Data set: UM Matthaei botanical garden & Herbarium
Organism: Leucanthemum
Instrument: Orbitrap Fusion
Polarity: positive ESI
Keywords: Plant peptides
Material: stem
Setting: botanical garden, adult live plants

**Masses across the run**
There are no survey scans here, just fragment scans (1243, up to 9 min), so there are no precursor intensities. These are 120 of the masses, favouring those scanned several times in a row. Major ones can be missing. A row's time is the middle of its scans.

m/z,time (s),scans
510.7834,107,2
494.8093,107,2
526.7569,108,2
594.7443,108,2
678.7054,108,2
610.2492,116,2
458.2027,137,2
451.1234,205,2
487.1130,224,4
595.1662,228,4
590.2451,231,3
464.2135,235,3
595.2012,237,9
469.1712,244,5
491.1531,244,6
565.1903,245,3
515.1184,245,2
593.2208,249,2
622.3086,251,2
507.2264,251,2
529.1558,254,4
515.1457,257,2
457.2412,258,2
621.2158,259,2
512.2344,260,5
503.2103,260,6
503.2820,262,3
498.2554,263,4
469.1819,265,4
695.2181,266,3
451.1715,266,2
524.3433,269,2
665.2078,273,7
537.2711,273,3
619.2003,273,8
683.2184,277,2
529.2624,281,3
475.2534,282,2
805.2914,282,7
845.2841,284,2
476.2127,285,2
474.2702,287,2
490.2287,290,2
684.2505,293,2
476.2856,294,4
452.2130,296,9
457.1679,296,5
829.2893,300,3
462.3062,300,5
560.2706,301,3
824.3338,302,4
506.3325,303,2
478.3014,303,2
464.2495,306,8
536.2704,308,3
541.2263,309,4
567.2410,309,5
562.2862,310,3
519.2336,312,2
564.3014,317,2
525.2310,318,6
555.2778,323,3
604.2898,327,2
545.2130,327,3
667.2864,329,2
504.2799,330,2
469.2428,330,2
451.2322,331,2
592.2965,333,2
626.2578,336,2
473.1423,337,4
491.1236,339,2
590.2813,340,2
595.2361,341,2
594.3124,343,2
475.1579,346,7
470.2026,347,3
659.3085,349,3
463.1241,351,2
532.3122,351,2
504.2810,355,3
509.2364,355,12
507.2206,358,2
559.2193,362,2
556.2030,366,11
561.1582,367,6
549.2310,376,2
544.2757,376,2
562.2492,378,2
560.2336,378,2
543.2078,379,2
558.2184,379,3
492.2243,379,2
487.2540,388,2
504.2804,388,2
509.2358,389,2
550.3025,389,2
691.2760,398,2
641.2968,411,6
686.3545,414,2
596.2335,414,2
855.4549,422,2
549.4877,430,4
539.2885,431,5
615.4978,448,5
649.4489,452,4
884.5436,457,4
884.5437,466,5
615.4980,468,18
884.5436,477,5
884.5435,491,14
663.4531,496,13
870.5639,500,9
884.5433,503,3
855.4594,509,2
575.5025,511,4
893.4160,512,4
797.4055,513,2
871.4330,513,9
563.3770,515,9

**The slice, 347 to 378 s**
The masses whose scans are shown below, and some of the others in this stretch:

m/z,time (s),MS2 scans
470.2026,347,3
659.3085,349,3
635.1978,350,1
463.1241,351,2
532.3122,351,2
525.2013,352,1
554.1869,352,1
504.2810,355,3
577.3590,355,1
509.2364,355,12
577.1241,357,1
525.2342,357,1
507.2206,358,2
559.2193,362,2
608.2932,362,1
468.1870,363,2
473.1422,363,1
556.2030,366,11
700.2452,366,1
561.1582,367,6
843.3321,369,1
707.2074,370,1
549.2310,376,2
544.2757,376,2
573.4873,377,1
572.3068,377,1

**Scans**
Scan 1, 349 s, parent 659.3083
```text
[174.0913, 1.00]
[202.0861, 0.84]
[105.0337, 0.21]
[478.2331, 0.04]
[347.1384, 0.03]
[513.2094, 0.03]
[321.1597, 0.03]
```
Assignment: Assigned ions: 202.0861 C12H12NO2+, 174.0913 C11H12NO+, 105.0337 C7H5O+. Ion formula probably C36H43N4O8+.

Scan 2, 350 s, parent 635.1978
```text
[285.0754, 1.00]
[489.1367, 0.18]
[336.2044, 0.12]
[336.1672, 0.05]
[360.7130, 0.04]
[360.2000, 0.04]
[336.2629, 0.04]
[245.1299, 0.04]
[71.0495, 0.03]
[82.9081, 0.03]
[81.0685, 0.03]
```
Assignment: Ion formula probably C30H35O15+.
Candidates for C30H34O15 [M+H]+, with the chance of each:
  20% Linarin 4'''-acetate, COc1ccc(-c2cc(=O)c3c(O)cc(OC4OC(COC5OC(C)C(OC(C)=O)C(O)C5O)C(O)C(O)C4O)cc3o2)cc1
  80% none of these

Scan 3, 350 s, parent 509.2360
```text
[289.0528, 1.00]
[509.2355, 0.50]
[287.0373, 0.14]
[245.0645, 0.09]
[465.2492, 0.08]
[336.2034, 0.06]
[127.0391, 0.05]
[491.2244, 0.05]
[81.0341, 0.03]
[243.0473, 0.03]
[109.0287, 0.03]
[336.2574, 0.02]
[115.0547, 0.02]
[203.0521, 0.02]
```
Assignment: Assigned ions: 491.2244 C24H36NaO9+, 289.0528 C9H14NaO9+, 287.0373 C9H12NaO9+, 245.0645 C8H14NaO7+, 127.0391 C6H7O3+. C24H38NaO10+; most likely C24H38O10 as [M+Na]+. No structure assigned.

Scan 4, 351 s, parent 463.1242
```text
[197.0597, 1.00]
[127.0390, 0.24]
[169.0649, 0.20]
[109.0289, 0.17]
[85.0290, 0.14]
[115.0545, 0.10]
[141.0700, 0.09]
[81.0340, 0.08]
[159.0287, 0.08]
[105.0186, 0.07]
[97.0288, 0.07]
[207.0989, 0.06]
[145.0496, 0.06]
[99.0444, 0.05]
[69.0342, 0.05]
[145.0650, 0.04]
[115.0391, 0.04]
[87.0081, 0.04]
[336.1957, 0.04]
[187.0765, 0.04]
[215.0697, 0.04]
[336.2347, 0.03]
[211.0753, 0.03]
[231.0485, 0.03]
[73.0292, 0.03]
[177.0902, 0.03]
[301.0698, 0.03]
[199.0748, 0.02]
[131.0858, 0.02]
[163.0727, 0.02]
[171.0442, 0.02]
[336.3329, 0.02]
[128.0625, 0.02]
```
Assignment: Assigned product ions: 197.0597 C13H9O2+, 127.0390 C6H7O3+. Ion formula C22H23O11+; adduct and structure open.

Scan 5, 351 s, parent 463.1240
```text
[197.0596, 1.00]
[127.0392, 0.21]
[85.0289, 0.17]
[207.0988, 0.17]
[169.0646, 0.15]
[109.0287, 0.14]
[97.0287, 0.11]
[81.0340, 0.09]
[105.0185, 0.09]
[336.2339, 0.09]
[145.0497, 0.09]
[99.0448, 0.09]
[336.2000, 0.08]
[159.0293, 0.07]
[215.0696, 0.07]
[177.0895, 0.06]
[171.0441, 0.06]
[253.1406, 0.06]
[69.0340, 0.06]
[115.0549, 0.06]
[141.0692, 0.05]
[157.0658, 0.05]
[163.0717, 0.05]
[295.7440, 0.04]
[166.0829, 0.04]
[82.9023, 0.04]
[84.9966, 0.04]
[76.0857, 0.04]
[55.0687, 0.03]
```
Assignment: Fragments: 197.0596 C13H9O2+, 127.0392 C6H7O3+. Ion formula C22H23O11+; adduct and structure open.

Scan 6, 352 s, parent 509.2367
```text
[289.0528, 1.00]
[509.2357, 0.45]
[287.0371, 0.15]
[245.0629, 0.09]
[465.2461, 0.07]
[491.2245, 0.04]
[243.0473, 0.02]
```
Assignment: Assigned product ions: 465.2461 C23H38NaO8+, 289.0528 C9H14NaO9+, 287.0371 C9H12NaO9+, 245.0629 C8H14NaO7+. C24H38NaO10+; most likely C24H38O10 as [M+Na]+. No structure assigned.

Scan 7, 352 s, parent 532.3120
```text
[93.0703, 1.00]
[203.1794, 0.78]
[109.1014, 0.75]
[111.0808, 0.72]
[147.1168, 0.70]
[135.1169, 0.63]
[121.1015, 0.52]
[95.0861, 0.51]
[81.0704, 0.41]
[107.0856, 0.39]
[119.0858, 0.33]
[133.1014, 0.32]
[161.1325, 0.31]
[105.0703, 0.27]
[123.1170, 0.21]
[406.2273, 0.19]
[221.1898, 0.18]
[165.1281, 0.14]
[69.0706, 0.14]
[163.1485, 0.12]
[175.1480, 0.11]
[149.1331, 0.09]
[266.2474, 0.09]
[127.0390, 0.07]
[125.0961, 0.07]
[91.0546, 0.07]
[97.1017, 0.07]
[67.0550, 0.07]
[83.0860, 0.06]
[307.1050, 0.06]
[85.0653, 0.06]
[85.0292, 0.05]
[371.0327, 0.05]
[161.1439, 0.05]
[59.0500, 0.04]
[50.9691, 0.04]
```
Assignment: Ion formula probably C26H46NO10+. Another ion of the same compound would help confirm this.

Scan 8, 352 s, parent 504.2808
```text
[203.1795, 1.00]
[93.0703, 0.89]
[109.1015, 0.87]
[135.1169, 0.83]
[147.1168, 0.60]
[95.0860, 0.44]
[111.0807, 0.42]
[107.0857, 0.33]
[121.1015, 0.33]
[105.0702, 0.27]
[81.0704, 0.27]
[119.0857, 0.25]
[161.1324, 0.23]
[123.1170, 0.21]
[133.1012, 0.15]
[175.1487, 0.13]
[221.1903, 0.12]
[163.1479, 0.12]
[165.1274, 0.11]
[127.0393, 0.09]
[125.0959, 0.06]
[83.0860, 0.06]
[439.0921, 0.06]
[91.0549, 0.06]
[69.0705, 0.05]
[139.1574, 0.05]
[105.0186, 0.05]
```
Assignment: Comes out with scan 3, and the two masses fit one molecule, C24H38O10, as [M+Na]+ there and [M+NH4]+ here. So this ion is probably C24H42NO10+.

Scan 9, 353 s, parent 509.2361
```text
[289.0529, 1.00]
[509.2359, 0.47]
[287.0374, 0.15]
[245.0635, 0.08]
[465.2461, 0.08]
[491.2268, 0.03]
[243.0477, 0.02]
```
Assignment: Peaks explained: 465.2461 C23H38NaO8+, 289.0529 C9H14NaO9+, 287.0374 C9H12NaO9+, 245.0635 C8H14NaO7+. C24H38NaO10+; most likely C24H38O10 as [M+Na]+. No structure assigned.

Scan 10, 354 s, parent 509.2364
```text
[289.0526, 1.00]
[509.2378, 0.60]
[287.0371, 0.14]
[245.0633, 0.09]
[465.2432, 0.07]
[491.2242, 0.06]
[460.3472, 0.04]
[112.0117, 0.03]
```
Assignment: Peaks explained: 289.0526 C9H14NaO9+, 287.0371 C9H12NaO9+, 245.0633 C8H14NaO7+. C24H38NaO10+; most likely C24H38O10 as [M+Na]+. No structure assigned.

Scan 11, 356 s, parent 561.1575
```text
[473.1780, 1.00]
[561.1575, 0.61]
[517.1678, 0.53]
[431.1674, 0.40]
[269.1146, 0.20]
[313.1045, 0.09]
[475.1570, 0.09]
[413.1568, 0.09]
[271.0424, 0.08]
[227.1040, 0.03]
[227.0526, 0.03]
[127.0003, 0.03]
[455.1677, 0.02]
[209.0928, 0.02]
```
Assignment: Assigned ions: 517.1678 C24H30NaO11+, 473.1780 C23H30NaO9+. C25H30NaO13+; most likely C25H30O13 as [M+Na]+. No structure assigned.

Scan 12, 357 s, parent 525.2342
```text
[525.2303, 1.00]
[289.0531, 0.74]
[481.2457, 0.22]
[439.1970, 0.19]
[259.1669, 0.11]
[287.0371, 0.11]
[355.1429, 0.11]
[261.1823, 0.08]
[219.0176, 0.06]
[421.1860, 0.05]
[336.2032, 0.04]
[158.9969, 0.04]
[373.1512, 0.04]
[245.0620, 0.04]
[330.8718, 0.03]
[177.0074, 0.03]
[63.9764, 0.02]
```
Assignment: Assigned product ions: 439.1970 C22H31O9+, 421.1860 C22H29O8+, 289.0531 C9H14NaO9+, 287.0371 C9H12NaO9+, 261.1823 C15H26NaO2+, 259.1669 C15H24NaO2+. C24H38NaO11+; most likely C24H38O11 as [M+Na]+. No structure assigned.

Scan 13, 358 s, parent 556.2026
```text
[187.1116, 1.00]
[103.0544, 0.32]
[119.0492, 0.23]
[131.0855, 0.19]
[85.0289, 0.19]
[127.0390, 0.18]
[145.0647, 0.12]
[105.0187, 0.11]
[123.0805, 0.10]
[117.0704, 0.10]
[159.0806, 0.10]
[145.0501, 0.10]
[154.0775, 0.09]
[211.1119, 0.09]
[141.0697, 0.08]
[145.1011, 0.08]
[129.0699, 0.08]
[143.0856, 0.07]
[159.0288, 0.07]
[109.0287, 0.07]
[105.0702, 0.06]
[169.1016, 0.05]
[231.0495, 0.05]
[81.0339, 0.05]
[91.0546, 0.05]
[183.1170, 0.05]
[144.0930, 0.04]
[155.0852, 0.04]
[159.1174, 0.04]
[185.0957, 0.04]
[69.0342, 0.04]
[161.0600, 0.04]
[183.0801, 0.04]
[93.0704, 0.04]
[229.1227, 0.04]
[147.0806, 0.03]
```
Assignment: Comes out with scan 11, and together they fit one molecule, C25H30O13, as [M+Na]+ there and [M+NH4]+ here. That would make the ion C25H34NO13+.

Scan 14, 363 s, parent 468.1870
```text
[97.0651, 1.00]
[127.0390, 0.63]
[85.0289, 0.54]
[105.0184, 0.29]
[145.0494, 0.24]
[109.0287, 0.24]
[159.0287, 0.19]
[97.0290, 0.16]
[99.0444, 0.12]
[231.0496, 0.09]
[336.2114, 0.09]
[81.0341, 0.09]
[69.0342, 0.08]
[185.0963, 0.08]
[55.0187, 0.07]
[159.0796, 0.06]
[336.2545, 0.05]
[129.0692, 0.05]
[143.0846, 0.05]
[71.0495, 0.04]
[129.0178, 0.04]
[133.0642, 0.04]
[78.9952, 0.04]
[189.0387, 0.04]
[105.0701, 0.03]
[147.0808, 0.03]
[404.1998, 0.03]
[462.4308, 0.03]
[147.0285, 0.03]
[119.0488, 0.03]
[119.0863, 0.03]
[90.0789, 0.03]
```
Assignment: C22H30NO10+; most likely C22H26O10 as [M+NH4]+. No structure assigned.

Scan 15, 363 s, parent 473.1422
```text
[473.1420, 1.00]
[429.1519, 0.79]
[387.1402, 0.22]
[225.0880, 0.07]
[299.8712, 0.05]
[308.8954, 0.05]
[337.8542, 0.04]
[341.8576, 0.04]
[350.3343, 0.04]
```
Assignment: Appears at about the same time as scan 14, and the two masses fit one molecule, C22H26O10, as [M+NH4]+ there and [M+Na]+ here. The ion is then C22H26NaO10+.

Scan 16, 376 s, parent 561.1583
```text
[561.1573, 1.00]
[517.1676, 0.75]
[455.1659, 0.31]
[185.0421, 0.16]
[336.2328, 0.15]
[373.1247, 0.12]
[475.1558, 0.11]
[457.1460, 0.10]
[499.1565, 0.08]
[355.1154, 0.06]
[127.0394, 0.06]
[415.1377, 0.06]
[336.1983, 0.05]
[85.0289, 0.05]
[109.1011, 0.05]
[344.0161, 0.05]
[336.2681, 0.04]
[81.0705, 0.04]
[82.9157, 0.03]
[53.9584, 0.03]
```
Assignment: Peaks explained: 517.1676 C24H30NaO11+, 455.1659 C23H28NaO8+, 185.0421 C6H10NaO5+. C25H30NaO13+; most likely C25H30O13 as [M+Na]+. No structure assigned.

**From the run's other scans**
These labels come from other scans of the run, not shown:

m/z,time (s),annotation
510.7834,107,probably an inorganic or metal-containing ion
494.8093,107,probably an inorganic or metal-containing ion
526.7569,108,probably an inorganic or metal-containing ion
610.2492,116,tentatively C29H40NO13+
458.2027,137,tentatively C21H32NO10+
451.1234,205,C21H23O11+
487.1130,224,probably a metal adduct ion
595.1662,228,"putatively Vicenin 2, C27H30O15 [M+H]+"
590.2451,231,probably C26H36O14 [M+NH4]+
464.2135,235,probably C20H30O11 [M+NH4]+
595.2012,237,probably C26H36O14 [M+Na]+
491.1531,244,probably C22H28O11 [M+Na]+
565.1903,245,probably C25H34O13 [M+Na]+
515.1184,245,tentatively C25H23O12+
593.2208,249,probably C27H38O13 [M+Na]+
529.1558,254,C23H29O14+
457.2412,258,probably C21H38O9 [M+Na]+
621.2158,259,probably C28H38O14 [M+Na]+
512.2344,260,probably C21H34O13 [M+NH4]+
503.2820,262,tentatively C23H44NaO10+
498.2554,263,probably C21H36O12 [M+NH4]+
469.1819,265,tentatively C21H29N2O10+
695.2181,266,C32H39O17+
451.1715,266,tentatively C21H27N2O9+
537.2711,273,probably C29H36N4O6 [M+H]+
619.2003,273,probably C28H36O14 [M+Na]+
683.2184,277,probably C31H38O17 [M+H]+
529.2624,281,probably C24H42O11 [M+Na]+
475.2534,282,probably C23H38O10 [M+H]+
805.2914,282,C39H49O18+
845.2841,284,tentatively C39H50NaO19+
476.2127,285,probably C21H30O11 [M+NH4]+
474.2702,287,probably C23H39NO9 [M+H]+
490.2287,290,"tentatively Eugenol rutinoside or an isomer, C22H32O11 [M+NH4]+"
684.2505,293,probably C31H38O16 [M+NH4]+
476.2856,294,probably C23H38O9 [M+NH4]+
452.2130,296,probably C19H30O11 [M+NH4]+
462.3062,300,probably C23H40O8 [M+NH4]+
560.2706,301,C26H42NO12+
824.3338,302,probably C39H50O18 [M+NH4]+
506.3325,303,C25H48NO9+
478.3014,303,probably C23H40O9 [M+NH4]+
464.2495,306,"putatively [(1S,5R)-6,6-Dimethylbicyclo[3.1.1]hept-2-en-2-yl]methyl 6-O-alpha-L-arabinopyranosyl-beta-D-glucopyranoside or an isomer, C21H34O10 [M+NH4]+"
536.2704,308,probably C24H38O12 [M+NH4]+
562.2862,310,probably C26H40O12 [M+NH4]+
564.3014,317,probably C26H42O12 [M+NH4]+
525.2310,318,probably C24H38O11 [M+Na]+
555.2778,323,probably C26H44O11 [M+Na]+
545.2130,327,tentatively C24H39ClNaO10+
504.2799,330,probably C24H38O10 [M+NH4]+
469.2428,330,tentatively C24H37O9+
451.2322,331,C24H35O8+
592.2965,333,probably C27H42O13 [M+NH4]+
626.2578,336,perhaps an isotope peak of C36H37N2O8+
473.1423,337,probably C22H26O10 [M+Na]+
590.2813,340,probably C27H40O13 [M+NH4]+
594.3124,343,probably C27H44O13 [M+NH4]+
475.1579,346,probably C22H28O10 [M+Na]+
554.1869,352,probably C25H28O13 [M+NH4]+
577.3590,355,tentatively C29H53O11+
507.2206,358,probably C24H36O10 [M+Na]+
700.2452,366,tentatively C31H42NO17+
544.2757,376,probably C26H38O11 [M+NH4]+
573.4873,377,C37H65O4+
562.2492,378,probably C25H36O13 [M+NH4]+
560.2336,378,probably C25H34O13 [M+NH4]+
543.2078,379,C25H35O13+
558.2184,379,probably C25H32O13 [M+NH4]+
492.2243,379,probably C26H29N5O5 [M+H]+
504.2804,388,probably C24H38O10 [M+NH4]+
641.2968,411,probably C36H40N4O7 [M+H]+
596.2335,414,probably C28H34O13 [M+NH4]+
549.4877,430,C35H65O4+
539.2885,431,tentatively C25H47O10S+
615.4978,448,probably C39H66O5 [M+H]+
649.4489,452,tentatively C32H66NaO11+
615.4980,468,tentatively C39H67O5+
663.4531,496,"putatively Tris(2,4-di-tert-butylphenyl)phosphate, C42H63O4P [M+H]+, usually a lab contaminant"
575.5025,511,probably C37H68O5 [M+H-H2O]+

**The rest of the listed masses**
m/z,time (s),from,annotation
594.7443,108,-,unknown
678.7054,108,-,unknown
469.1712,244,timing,probably [M+H]+ of the molecule that gives 491.1531 (C22H28O11)
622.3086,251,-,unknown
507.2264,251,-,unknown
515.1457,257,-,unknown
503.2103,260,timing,probably [M+Na]+ of the molecule that gives 498.2554 (C21H36O12)
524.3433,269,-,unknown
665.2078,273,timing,probably [M+H-H2O]+ of the molecule that gives 683.2184 (C31H38O17)
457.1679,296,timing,probably [M+Na]+ of the molecule that gives 452.2130 (C19H30O11)
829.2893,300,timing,probably [M+Na]+ of the molecule that gives 824.3338 (C39H50O18)
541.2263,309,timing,probably [M+Na]+ of the molecule that gives 536.2704 (C24H38O12)
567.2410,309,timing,probably [M+Na]+ of the molecule that gives 562.2862 (C26H40O12)
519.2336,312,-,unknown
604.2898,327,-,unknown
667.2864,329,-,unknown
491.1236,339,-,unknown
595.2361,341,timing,probably [M+Na]+ of the molecule that gives 590.2813 (C27H40O13)
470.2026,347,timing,probably [M+NH4]+ of the molecule that gives 475.1579 (C22H28O10)
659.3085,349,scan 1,tentatively C36H43N4O8+
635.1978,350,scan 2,tentatively C30H35O15+
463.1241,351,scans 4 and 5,C22H23O11+
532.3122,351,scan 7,tentatively C26H46NO10+
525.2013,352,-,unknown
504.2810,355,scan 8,probably C24H38O10 [M+NH4]+
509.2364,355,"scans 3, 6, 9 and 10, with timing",probably [M+Na]+ of the molecule that gives 504.2810 (C24H38O10)
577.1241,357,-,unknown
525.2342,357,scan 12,probably C24H38O11 [M+Na]+
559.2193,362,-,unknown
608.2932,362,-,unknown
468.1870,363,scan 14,probably C22H26O10 [M+NH4]+
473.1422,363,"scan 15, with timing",probably [M+Na]+ of the molecule that gives 468.1870 (C22H26O10)
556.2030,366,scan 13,probably C25H30O13 [M+NH4]+
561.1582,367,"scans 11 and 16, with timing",probably [M+Na]+ of the molecule that gives 556.2030 (C25H30O13)
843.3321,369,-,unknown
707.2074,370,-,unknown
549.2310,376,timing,probably [M+Na]+ of the molecule that gives 544.2757 (C26H38O11)
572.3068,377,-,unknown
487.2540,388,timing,probably [M+H]+ of the molecule that gives 504.2804 (C24H38O10)
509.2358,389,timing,probably [M+Na]+ of the molecule that gives 504.2804 (C24H38O10)
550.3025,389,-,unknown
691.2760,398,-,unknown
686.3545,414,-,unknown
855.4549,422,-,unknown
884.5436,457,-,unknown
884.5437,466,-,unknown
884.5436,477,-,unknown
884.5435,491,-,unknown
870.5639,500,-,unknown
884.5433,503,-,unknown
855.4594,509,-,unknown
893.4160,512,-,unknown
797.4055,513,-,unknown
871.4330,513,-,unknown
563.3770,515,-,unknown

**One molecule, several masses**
- At 244 s, 2 masses probably come from one molecule, C22H28O11: 491.1531 [M+Na]+ and 469.1712 [M+H]+.
- At 263 s, 2 masses probably come from one molecule, C21H36O12: 498.2554 [M+NH4]+ and 503.2103 [M+Na]+.
- At 277 s, 2 masses probably come from one molecule, C31H38O17: 683.2184 [M+H]+ and 665.2078 [M+H-H2O]+.
- At 296 s, 2 masses probably come from one molecule, C19H30O11: 452.2130 [M+NH4]+ and 457.1679 [M+Na]+.
- At 302 s, 2 masses probably come from one molecule, C39H50O18: 824.3338 [M+NH4]+ and 829.2893 [M+Na]+.
- At 308 s, 2 masses probably come from one molecule, C24H38O12: 536.2704 [M+NH4]+ and 541.2263 [M+Na]+.
- At 310 s, 2 masses probably come from one molecule, C26H40O12: 562.2862 [M+NH4]+ and 567.2410 [M+Na]+.
- At 340 s, 2 masses probably come from one molecule, C27H40O13: 590.2813 [M+NH4]+ and 595.2361 [M+Na]+.
- At 346 s, 2 masses probably come from one molecule, C22H28O10: 475.1579 [M+Na]+ and 470.2026 [M+NH4]+.
- At 355 s, 2 masses probably come from one molecule, C24H38O10: 504.2810 [M+NH4]+ and 509.2364 [M+Na]+.
- At 363 s, 2 masses probably come from one molecule, C22H26O10: 468.1870 [M+NH4]+ and 473.1422 [M+Na]+.
- At 366 s, 2 masses probably come from one molecule, C25H30O13: 556.2030 [M+NH4]+ and 561.1582 [M+Na]+.
- At 376 s, 2 masses probably come from one molecule, C26H38O11: 544.2757 [M+NH4]+ and 549.2310 [M+Na]+.
- At 388 s, 3 masses probably come from one molecule, C24H38O10: 504.2804 [M+NH4]+, 487.2540 [M+H]+ and 509.2358 [M+Na]+.